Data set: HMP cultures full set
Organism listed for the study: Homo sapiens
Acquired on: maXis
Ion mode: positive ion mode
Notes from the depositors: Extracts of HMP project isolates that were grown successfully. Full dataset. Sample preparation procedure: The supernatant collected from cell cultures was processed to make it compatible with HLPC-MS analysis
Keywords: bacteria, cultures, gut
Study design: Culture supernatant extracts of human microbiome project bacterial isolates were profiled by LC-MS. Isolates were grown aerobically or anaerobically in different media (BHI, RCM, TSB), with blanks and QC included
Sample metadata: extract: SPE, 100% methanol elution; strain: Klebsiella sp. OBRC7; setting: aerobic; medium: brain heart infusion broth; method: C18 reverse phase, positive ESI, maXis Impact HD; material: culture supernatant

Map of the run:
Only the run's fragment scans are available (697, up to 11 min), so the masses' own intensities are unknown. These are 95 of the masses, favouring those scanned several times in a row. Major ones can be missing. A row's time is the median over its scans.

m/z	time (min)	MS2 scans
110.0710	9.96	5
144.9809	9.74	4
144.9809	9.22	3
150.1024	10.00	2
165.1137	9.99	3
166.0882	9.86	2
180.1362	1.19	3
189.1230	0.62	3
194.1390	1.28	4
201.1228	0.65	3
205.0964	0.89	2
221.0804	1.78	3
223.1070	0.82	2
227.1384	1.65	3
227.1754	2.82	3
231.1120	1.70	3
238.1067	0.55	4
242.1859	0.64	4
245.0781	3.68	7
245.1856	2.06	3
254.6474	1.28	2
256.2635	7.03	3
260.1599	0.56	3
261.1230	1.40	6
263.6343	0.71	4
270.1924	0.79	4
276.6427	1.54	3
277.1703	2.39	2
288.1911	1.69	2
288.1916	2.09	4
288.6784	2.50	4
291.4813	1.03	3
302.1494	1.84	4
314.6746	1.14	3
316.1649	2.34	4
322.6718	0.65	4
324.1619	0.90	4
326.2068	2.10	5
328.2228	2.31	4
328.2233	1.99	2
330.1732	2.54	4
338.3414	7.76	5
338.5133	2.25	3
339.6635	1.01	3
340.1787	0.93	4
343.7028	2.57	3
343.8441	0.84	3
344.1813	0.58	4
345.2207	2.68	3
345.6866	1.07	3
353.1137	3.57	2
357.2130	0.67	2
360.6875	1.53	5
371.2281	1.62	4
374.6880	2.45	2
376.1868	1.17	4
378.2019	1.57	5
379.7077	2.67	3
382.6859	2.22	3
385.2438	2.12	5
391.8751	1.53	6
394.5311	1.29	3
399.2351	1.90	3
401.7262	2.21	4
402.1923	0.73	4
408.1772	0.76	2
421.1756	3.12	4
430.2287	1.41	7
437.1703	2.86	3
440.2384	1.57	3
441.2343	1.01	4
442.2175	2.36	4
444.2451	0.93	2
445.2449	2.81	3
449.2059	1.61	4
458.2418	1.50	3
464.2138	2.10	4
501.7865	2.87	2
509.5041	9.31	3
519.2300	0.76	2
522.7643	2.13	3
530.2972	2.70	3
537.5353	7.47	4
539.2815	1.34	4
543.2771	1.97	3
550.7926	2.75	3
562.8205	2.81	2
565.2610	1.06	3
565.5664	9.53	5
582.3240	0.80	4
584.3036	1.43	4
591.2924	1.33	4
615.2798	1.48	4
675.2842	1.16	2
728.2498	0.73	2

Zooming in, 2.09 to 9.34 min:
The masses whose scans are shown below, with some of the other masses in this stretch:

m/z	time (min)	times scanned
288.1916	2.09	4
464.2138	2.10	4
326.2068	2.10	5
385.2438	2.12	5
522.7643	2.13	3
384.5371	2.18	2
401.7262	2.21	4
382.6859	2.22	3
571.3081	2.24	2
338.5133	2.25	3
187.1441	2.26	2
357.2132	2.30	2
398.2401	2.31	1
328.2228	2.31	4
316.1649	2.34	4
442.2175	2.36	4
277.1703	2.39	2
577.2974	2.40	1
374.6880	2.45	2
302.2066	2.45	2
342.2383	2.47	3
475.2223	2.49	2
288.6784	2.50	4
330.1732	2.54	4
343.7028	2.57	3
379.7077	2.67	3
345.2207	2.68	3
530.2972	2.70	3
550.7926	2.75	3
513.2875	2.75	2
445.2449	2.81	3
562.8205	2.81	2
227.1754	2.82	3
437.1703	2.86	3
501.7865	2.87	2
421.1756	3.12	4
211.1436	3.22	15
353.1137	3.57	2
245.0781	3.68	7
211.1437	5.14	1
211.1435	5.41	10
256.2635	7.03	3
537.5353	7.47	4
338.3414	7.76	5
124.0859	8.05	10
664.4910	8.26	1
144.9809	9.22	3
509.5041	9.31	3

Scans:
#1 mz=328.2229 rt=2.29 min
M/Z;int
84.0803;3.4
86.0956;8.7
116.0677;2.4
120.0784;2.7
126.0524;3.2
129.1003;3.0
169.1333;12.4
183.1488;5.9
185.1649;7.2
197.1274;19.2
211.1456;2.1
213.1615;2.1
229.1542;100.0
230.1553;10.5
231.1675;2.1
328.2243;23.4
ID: Ion C16H30N3O4+, likely [M+H]+ of C16H29N3O4; structure open. (p = 0.98). Likely class: Carboxylic acids and derivatives.
Possible structures for C16H29N3O4 [M+H]+ (probability):
- Diprotin B, CC(C)CC(NC(=O)C1CCCN1C(=O)C(N)C(C)C)C(=O)O (0.44)
- CCC(C)C(NC(=O)C1CCCN1C(=O)C(N)C(C)C)C(=O)O (0.30)
- something else (0.26)
Peak formulas, by exact mass:
- 86.0956 C5H12N+
- 169.1333 C9H17N2O+ (loss of C7H13NO3)
- 183.1488 C10H19N2O+ (loss of C6H11NO3)
- 185.1649 C10H21N2O+ (loss of C6H9NO3)
- 197.1274 C10H17N2O2+ (loss of C6H13NO2)
- 229.1542 C11H21N2O3+ (loss of C5H9NO)
- 328.2243 precursor

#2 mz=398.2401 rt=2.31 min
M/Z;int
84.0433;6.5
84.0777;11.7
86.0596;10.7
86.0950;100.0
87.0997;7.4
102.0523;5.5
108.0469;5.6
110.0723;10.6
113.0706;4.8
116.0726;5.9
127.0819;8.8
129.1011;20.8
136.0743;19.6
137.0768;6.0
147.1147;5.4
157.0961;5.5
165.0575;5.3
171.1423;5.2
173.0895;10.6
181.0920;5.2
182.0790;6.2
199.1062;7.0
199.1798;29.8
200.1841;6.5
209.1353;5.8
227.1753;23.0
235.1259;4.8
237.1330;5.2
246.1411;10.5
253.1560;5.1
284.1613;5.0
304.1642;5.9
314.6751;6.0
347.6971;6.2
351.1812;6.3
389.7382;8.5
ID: The ion is C18H32N5O5+. Another ion of the same compound would help confirm this. (p = 0.94).
Peak formulas, by exact mass:
- 84.0433 C4H6NO+
- 86.0596 C4H8NO+
- 86.0950 C5H12N+
- 113.0706 C5H9N2O+
- 129.1011 C6H13N2O+
- 157.0961 C7H13N2O2+
- 181.0920 C4H13N4O4+
- 199.1062 C9H15N2O3+ (loss of C9H17N3O2)
- 199.1798 C11H23N2O+ (loss of C7H9N3O4)
- 227.1753 C12H23N2O2+ (loss of C6H9N3O3)
- 237.1330 C11H17N4O2+ (loss of C7H15NO3)
- 304.1642 C16H22N3O3+

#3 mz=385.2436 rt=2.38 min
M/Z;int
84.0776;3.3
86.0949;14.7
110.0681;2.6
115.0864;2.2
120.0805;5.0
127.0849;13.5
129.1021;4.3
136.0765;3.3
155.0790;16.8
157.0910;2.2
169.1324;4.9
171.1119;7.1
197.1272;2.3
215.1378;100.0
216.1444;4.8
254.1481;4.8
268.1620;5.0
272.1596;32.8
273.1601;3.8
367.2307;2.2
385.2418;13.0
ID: Ion C18H33N4O5+, likely [M+H]+ of C18H32N4O5; structure open. (p = 0.97). Likely class: Polypeptides.
Possible structures for C18H32N4O5 [M+H]+ (probability):
- CCC(C)C(N)C(=O)NCC(=O)N1CCCC1C(=O)NC(C(=O)O)C(C)C (in silico) (0.11)
- CC(C)CC(N)C(=O)NCC(=O)N1CCCC1C(=O)NC(C(=O)O)C(C)C (in silico) (0.11)
- something else (0.78)
Peak formulas, by exact mass:
- 120.0805 C8H10N+
- 129.1021 C6H13N2O+
- 169.1324 C9H17N2O+
- 171.1119 C8H15N2O2+
- 215.1378 C10H19N2O3+ (loss of C8H14N2O2)
- 254.1481 C12H20N3O3+ (loss of C6H13NO2)
- 272.1596 C12H22N3O4+ (loss of C6H11NO)
- 385.2418 precursor

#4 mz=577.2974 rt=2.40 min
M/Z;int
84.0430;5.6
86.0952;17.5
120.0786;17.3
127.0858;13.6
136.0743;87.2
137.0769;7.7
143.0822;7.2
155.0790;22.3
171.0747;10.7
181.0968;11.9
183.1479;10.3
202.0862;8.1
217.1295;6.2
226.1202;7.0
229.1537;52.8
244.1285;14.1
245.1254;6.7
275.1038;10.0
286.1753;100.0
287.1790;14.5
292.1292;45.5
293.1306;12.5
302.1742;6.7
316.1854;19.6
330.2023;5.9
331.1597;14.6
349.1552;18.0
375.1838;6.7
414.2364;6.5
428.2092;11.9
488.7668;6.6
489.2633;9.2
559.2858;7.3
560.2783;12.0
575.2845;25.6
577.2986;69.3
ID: Ion C27H41N6O8+, likely [M+H]+ of C27H40N6O8; structure open. (p = 0.98). Likely class: Polypeptides.
Peak formulas, by exact mass:
- 86.0952 C5H12N+
- 127.0858 C6H11N2O+
- 143.0822 C6H11N2O2+
- 155.0790 C5H9N5O+•
- 181.0968 C9H13N2O2+
- 183.1479 C10H19N2O+
- 202.0862 C12H12NO2+
- 217.1295 C8H17N4O3+
- 229.1537 C11H21N2O3+
- 244.1285 C10H18N3O4+
- 286.1753 C13H24N3O4+
- 292.1292 C14H18N3O4+
- 302.1742 C18H24NO3+
- 316.1854 C14H26N3O5+
- 330.2023 C15H28N3O5+
- 331.1597 C13H23N4O6+
- 375.1838 C15H27N4O7+
- 428.2092 C25H26N5O2+
- 559.2858 C27H39N6O7+ (loss of H2O)
- 577.2986 precursor

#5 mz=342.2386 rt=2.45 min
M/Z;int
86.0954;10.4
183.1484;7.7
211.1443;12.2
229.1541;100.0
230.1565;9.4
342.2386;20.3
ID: diprotin A, C17H31N3O4, [M+H]+, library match (level 2). SMILES CCC(C)C(N)C(=O)N1CCCC1C(=O)NC(C(=O)O)C(C)CC Isomers are not excluded. Class: Organic acids and derivatives / Carboxylic acids and derivatives.
Peak formulas, by exact mass:
- 86.0954 C5H12N+
- 183.1484 C10H19N2O+ (loss of C7H13NO3)
- 211.1443 C11H19N2O2+ (loss of C6H13NO2)
- 229.1541 C11H21N2O3+ (loss of C6H11NO)
- 342.2386 precursor

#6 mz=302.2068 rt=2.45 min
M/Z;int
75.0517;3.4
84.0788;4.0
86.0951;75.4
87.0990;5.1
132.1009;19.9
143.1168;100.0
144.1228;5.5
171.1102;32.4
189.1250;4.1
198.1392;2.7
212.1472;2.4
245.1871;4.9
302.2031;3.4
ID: Ion C14H28N3O4+, likely [M+H]+ of C14H27N3O4; structure open. (p = 0.97).
Possible structures for C14H27N3O4 [M+H]+ (probability):
- Gly-Ile-Ile, CCC(C)C(NC(=O)C(NC(=O)CN)C(C)CC)C(=O)O (0.17)
- Gly-Leu-Ile, CCC(C)C(NC(=O)C(CC(C)C)NC(=O)CN)C(=O)O (0.05)
- Gly-Ile-Leu, CCC(C)C(NC(=O)CN)C(=O)NC(CC(C)C)C(=O)O (0.04)
- something else (0.74)
Peak formulas, by exact mass:
- 86.0951 C5H12N+
- 132.1009 C6H14NO2+ (loss of C8H14N2O2)
- 143.1168 C7H15N2O+ (loss of C7H13NO3)
- 245.1871 C12H25N2O3+ (loss of C2H3NO)
- 302.2031 precursor

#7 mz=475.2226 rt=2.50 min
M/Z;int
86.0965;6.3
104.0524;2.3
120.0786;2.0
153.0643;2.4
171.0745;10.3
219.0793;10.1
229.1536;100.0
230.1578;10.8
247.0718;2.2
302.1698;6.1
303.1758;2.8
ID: Ion C20H35N4O7S+, likely [M+H]+ of C20H34N4O7S; structure open. (p = 0.97).
Possible structures for C20H34N4O7S [M+H]+ (probability):
- CCC(C)C(NC(=O)C1CCCN1C(=O)C(CCSC)NC(=O)C(N)CC(=O)O)C(=O)O (in silico) (0.12)
- CSCCC(NC(=O)C(N)CC(=O)O)C(=O)N1CCCC1C(=O)NC(CC(C)C)C(=O)O (in silico) (0.04)
- something else (0.84)
Peak formulas, by exact mass:
- 86.0965 C5H12N+
- 229.1536 C11H21N2O3+

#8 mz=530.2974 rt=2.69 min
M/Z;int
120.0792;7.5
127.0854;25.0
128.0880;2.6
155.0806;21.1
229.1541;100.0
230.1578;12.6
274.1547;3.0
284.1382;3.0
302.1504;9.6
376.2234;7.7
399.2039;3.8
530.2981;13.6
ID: Ion C27H40N5O6+, likely [M+H]+ of C27H39N5O6; structure open. (p = 0.99). Likely class: Polypeptides.
Possible structures for C27H39N5O6 [M+H]+ (probability):
- CCC(C)C(NC(=O)C1CCCN1C(=O)C(Cc1ccccc1)NC(=O)C1CCCN1C(=O)CN)C(=O)O (0.49)
- CC(C)CC(NC(=O)C1CCCN1C(=O)C(Cc1ccccc1)NC(=O)C1CCCN1C(=O)CN)C(=O)O (0.21)
- something else (0.30)
Peak formulas, by exact mass:
- 120.0792 C8H10N+
- 127.0854 C6H11N2O+
- 155.0806 C7H11N2O2+
- 229.1541 C11H21N2O3+
- 530.2981 precursor

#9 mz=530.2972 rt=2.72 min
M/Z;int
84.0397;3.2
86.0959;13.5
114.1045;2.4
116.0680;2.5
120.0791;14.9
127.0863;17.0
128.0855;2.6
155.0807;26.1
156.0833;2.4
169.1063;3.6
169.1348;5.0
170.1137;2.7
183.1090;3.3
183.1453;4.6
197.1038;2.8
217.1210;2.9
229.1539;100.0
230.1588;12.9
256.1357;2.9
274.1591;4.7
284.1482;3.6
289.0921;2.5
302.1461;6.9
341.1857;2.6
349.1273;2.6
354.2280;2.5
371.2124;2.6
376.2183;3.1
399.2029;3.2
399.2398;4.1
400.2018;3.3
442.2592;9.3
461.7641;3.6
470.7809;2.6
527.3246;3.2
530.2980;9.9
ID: Ion C27H40N5O6+, likely [M+H]+ of C27H39N5O6; structure open. (p = 0.92). Likely class: Polypeptides.
Possible structures for C27H39N5O6 [M+H]+ (probability):
- CCC(C)C(NC(=O)C1CCCN1C(=O)C(Cc1ccccc1)NC(=O)C1CCCN1C(=O)CN)C(=O)O (0.45)
- CC(C)CC(NC(=O)C1CCCN1C(=O)C(Cc1ccccc1)NC(=O)C1CCCN1C(=O)CN)C(=O)O (0.14)
- something else (0.41)
Peak formulas, by exact mass:
- 86.0959 C5H12N+
- 127.0863 C6H11N2O+
- 155.0807 C7H11N2O2+
- 229.1539 C11H21N2O3+
- 274.1591 C20H20N+
- 302.1461 C11H20N5O5+
- 399.2398 C22H31N4O3+ (loss of C5H9NO3)
- 530.2980 precursor

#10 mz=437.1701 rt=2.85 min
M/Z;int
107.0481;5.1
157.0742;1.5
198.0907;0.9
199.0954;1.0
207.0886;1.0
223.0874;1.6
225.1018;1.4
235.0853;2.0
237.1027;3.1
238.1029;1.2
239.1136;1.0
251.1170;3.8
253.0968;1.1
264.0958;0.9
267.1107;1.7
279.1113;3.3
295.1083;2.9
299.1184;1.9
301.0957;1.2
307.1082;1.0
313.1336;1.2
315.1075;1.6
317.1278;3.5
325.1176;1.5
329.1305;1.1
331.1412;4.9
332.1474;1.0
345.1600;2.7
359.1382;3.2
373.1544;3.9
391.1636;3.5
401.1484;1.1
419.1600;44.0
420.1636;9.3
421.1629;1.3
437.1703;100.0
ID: Ion C24H25N2O6+, likely [M+H]+ of C24H24N2O6; structure open. (p = 0.94).
Peak formulas, by exact mass:
- 107.0481 C7H7O+
- 235.0853 C15H11N2O+
- 237.1027 C15H13N2O+
- 251.1170 C16H15N2O+ (loss of C8H10O5)
- 279.1113 C17H15N2O2+ (loss of C7H10O4)
- 295.1083 C17H15N2O3+ (loss of C7H10O3)
- 299.1184 C20H15N2O+ (loss of C4H10O5)
- 317.1278 C20H17N2O2+ (loss of C4H8O4)
- 331.1412 C21H19N2O2+ (loss of C3H6O4)
- 345.1600 C22H21N2O2+ (loss of C2H4O4)
- 359.1382 C22H19N2O3+ (loss of C2H6O3)
- 373.1544 C23H21N2O3+ (loss of CH2O2 + H2O)
- 391.1636 C23H23N2O4+ (loss of CH2O2)
- 419.1600 C24H23N2O5+ (loss of H2O)
- 437.1703 precursor

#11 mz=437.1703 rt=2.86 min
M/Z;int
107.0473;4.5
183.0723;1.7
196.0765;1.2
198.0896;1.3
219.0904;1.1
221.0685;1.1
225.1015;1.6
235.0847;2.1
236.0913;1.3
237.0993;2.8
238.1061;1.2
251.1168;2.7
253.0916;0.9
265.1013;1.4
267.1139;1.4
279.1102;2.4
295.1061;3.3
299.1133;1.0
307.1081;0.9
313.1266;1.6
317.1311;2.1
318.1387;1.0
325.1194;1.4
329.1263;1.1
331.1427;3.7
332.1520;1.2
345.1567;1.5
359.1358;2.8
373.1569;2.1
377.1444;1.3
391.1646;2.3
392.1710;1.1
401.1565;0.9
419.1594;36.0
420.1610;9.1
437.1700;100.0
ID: Ion C24H25N2O6+, likely [M+H]+ of C24H24N2O6; structure open. (p = 0.93).
Peak formulas, by exact mass:
- 225.1015 C14H13N2O+
- 235.0847 C15H11N2O+
- 251.1168 C16H15N2O+ (loss of C8H10O5)
- 279.1102 C17H15N2O2+ (loss of C7H10O4)
- 295.1061 C17H15N2O3+ (loss of C7H10O3)
- 331.1427 C21H19N2O2+ (loss of C3H6O4)
- 391.1646 C23H23N2O4+ (loss of CH2O2)
- 419.1594 C24H23N2O5+ (loss of H2O)
- 437.1700 precursor

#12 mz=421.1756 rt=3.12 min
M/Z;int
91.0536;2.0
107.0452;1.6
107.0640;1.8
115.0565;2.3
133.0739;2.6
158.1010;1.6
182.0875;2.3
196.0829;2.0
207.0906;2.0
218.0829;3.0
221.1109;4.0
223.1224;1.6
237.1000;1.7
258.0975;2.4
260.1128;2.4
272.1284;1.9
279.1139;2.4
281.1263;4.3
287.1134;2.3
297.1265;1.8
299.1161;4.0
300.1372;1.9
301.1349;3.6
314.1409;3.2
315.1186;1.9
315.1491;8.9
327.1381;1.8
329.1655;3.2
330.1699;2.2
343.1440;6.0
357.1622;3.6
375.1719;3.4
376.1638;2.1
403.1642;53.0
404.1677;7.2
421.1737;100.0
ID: Ion C24H25N2O5+, likely [M+H]+ of C24H24N2O5; structure open. (p = 0.92).
Peak formulas, by exact mass:
- 221.1109 C8H17N2O5+
- 281.1263 C17H17N2O2+ (loss of C7H8O3)
- 299.1161 C20H15N2O+ (loss of C4H10O4)
- 301.1349 C20H17N2O+ (loss of C4H8O4)
- 315.1491 C21H19N2O+ (loss of C3H6O4)
- 329.1655 C22H21N2O+ (loss of C2H4O4)
- 343.1440 C22H19N2O2+ (loss of C2H6O3)
- 375.1719 C23H23N2O3+ (loss of CH2O2)
- 403.1642 C24H23N2O4+ (loss of H2O)
- 421.1737 precursor

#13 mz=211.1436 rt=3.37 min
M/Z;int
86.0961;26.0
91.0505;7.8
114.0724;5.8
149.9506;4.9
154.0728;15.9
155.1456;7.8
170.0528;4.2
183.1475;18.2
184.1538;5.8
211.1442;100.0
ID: Ion C11H19N2O2+, likely [M+H]+ of C11H18N2O2; structure open. (p = 0.94). Likely class: Carboxylic acids and derivatives.
Possible structures for C11H18N2O2 [M+H]+ (probability):
- Cyclo(proline-leucine), CC(C)CC1NC(=O)C2CCCN2C1=O (0.34)
- something else (0.66)
Peak formulas, by exact mass:
- 86.0961 C5H12N+ (loss of C6H7NO2)
- 91.0505 C2H7N2O2+ (loss of C9H12)
- 154.0728 C7H10N2O2+•
- 183.1475 C10H19N2O+ (loss of CO)
- 211.1442 precursor

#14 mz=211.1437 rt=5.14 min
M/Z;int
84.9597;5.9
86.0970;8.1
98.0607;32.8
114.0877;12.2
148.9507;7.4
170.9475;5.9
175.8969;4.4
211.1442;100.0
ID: Ion C11H19N2O2+, likely [M+H]+ of C11H18N2O2; structure open. (p = 0.97).
Possible structures for C11H18N2O2 [M+H]+ (probability):
- Cyclo(proline-leucine), CC(C)CC1NC(=O)C2CCCN2C1=O (0.18)
- something else (0.82)
Peak formulas, by exact mass:
- 86.0970 C5H12N+ (loss of C6H7NO2)
- 98.0607 C5H8NO+ (loss of C6H11NO)
- 211.1442 precursor

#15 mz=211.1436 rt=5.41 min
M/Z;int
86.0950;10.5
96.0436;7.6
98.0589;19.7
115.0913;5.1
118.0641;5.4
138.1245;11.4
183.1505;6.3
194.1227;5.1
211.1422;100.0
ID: Ion C11H19N2O2+, likely [M+H]+ of C11H18N2O2; structure open. (p = 0.91). Likely class: Carboxylic acids and derivatives.
Possible structures for C11H18N2O2 [M+H]+ (probability):
- Cyclo(proline-leucine), CC(C)CC1NC(=O)C2CCCN2C1=O (0.16)
- CCCCC1NC(=O)C2CCCN2C1=O (0.10)
- something else (0.74)
Peak formulas, by exact mass:
- 86.0950 C5H12N+ (loss of C6H7NO2)
- 96.0436 C5H6NO+ (loss of C6H13NO)
- 98.0589 C5H8NO+ (loss of C6H11NO)
- 118.0641 C8H8N+
- 211.1422 precursor

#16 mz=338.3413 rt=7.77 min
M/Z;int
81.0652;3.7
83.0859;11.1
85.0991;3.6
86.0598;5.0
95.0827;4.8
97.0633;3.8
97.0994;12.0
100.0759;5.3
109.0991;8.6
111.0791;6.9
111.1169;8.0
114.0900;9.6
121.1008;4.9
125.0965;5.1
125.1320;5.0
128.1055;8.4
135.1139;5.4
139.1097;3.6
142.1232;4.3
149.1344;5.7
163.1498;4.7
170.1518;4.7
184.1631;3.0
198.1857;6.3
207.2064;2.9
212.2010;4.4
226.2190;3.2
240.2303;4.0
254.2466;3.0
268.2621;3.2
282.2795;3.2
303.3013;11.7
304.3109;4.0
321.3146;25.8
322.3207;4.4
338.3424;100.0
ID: Ion C22H44NO+, likely [M+H]+ of C22H43NO; structure open. (p = 0.97).
Peak formulas, by exact mass:
- 83.0859 C6H11+
- 86.0598 C4H8NO+
- 97.0633 C6H9O+
- 100.0759 C5H10NO+
- 111.0791 C7H11O+
- 111.1169 C8H15+
- 114.0900 C6H12NO+
- 121.1008 C9H13+
- 125.0965 C8H13O+
- 125.1320 C9H17+
- 128.1055 C7H14NO+
- 142.1232 C8H16NO+ (loss of C14H28)
- 198.1857 C12H24NO+ (loss of C10H20)
- 212.2010 C13H26NO+ (loss of C9H18)
- 240.2303 C15H30NO+ (loss of C7H14)
- 254.2466 C16H32NO+ (loss of C6H12)
- 268.2621 C17H34NO+ (loss of C5H10)
- 282.2795 C18H36NO+ (loss of C4H8)
- 321.3146 C22H41O+ (loss of NH3)
- 338.3424 precursor

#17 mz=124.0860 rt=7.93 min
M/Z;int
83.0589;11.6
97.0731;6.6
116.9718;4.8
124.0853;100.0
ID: The ion is C6H10N3+. (p = 0.92).
Peak formulas, by exact mass:
- 83.0589 C4H7N2+ (loss of C2H3N)
- 124.0853 precursor

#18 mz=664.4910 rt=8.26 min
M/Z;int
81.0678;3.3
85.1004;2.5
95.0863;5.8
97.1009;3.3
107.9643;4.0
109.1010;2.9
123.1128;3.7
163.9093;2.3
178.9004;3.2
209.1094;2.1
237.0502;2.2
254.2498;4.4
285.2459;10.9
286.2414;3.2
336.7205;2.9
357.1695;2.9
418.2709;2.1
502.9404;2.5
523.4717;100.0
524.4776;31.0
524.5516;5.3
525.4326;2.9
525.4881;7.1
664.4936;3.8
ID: Fragments are those of a phosphatidylethanolamine. Mass fits PE 30:0, C35H70NO8P, as [M+H]+.
Peak formulas, by exact mass:
- 95.0863 C7H11+
- 285.2459 C20H31N+•
- 523.4717 C33H63O4+ (loss of C2H8NO4P)
- 525.4881 C33H65O4+ (loss of C2H6NO4P)
- 664.4936 precursor

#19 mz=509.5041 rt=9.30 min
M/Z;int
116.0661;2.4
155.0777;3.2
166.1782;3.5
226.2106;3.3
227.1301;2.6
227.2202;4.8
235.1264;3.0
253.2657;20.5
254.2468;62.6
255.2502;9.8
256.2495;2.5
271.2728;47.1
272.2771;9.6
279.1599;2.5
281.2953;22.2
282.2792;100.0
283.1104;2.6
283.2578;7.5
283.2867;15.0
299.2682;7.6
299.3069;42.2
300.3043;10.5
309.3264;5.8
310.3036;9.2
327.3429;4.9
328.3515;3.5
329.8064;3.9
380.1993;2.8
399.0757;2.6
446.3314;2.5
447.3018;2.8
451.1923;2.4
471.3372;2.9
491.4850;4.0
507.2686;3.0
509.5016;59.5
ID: Ion C32H65N2O2+, likely [M+H]+ of C32H64N2O2; structure open. (p = 0.92).
Possible structures for C32H64N2O2 [M+H]+ (probability):
- N-[2-(tetradecanoylamino)ethyl]hexadecanamide, CCCCCCCCCCCCCCCC(=O)NCCNC(=O)CCCCCCCCCCCCC (0.50)
- something else (0.50)
Peak formulas, by exact mass:
- 254.2468 C16H32NO+
- 271.2728 C16H35N2O+
- 281.2953 C18H37N2+
- 282.2792 C18H36NO+
- 299.2682 C17H35N2O2+
- 299.3069 C18H39N2O+
- 309.3264 C20H41N2+
- 509.5016 precursor

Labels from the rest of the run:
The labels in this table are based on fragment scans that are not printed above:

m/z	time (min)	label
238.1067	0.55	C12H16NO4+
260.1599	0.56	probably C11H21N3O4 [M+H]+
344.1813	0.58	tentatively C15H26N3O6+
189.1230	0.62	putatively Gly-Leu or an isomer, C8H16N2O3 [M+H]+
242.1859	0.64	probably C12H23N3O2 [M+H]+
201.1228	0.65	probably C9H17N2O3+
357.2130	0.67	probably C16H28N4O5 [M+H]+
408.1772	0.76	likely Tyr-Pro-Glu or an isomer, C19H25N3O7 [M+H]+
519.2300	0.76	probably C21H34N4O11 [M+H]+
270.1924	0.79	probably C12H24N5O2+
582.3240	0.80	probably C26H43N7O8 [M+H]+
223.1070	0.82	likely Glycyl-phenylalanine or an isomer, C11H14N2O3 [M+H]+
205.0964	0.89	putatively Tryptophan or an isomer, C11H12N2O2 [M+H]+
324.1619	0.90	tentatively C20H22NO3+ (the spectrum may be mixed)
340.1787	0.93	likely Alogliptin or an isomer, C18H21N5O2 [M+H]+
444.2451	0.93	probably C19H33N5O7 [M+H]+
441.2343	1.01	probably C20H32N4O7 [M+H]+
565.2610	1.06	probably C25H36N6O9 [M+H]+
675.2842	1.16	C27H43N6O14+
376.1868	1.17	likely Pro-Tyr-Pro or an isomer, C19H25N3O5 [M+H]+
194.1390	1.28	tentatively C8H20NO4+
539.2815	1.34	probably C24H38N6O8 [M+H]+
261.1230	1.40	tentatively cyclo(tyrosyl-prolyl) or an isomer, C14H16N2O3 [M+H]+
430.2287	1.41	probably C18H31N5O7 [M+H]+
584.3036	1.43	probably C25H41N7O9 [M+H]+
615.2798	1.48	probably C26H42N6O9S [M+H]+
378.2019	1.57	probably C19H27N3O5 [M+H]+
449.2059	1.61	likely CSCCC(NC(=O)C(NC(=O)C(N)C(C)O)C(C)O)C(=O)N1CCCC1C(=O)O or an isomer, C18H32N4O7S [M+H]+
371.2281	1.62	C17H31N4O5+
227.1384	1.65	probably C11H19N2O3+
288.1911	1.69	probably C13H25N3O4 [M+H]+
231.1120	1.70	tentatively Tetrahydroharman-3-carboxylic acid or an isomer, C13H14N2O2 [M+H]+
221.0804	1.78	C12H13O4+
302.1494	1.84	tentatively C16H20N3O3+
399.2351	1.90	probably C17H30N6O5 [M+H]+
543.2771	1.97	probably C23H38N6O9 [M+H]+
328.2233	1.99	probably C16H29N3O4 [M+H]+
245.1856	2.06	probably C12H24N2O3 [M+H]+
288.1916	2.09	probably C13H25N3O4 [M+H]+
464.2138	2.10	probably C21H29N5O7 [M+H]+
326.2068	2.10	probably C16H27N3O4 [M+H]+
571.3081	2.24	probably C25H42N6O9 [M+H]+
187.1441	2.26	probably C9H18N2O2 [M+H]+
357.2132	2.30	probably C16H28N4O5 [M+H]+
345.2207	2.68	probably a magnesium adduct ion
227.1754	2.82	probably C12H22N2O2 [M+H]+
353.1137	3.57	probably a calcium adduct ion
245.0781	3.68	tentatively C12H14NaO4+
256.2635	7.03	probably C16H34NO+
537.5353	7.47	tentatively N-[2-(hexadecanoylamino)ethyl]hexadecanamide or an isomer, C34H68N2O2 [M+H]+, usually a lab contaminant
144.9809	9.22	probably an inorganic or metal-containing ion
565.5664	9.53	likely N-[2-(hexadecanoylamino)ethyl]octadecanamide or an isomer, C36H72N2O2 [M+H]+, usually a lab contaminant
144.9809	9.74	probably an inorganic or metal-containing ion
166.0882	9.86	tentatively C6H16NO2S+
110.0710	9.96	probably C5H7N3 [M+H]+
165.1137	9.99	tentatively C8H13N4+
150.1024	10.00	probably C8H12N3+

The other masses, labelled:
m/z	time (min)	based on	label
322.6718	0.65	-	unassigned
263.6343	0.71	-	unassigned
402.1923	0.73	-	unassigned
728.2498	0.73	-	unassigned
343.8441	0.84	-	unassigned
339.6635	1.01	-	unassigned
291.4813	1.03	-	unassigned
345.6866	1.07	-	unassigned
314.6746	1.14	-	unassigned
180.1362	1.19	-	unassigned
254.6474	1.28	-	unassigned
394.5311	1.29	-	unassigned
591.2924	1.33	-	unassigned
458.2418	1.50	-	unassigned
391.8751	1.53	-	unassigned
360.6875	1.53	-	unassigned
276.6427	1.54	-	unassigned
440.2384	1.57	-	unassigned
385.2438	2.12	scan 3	probably C18H32N4O5 [M+H]+
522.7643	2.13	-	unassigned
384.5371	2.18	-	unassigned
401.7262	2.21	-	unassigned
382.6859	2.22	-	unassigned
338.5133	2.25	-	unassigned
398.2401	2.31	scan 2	probably C18H32N5O5+
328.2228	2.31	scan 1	probably C16H29N3O4 [M+H]+
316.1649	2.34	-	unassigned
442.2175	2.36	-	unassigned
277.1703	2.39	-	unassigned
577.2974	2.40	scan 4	probably C27H40N6O8 [M+H]+
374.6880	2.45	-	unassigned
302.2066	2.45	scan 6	probably C14H27N3O4 [M+H]+
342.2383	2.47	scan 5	putatively diprotin A or an isomer, C17H31N3O4 [M+H]+
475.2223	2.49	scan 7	probably C20H34N4O7S [M+H]+
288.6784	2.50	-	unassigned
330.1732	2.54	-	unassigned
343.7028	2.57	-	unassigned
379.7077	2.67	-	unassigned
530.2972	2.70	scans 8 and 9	probably C27H39N5O6 [M+H]+
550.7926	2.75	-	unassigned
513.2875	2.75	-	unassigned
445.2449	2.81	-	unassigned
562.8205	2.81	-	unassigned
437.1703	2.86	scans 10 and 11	probably C24H24N2O6 [M+H]+
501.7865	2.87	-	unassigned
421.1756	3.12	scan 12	probably C24H24N2O5 [M+H]+
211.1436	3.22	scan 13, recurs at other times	probably C11H18N2O2 [M+H]+ (perhaps background, or a peak's tail)
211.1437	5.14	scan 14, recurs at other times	probably C11H18N2O2 [M+H]+ (perhaps background, or a peak's tail)
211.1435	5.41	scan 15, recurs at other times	probably C11H18N2O2 [M+H]+ (perhaps background, or a peak's tail)
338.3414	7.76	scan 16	probably C22H43NO [M+H]+
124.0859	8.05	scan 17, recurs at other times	C6H10N3+ (perhaps background, or a peak's tail)
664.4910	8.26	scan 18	PE 30:0, C35H70NO8P [M+H]+
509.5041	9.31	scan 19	probably C32H64N2O2 [M+H]+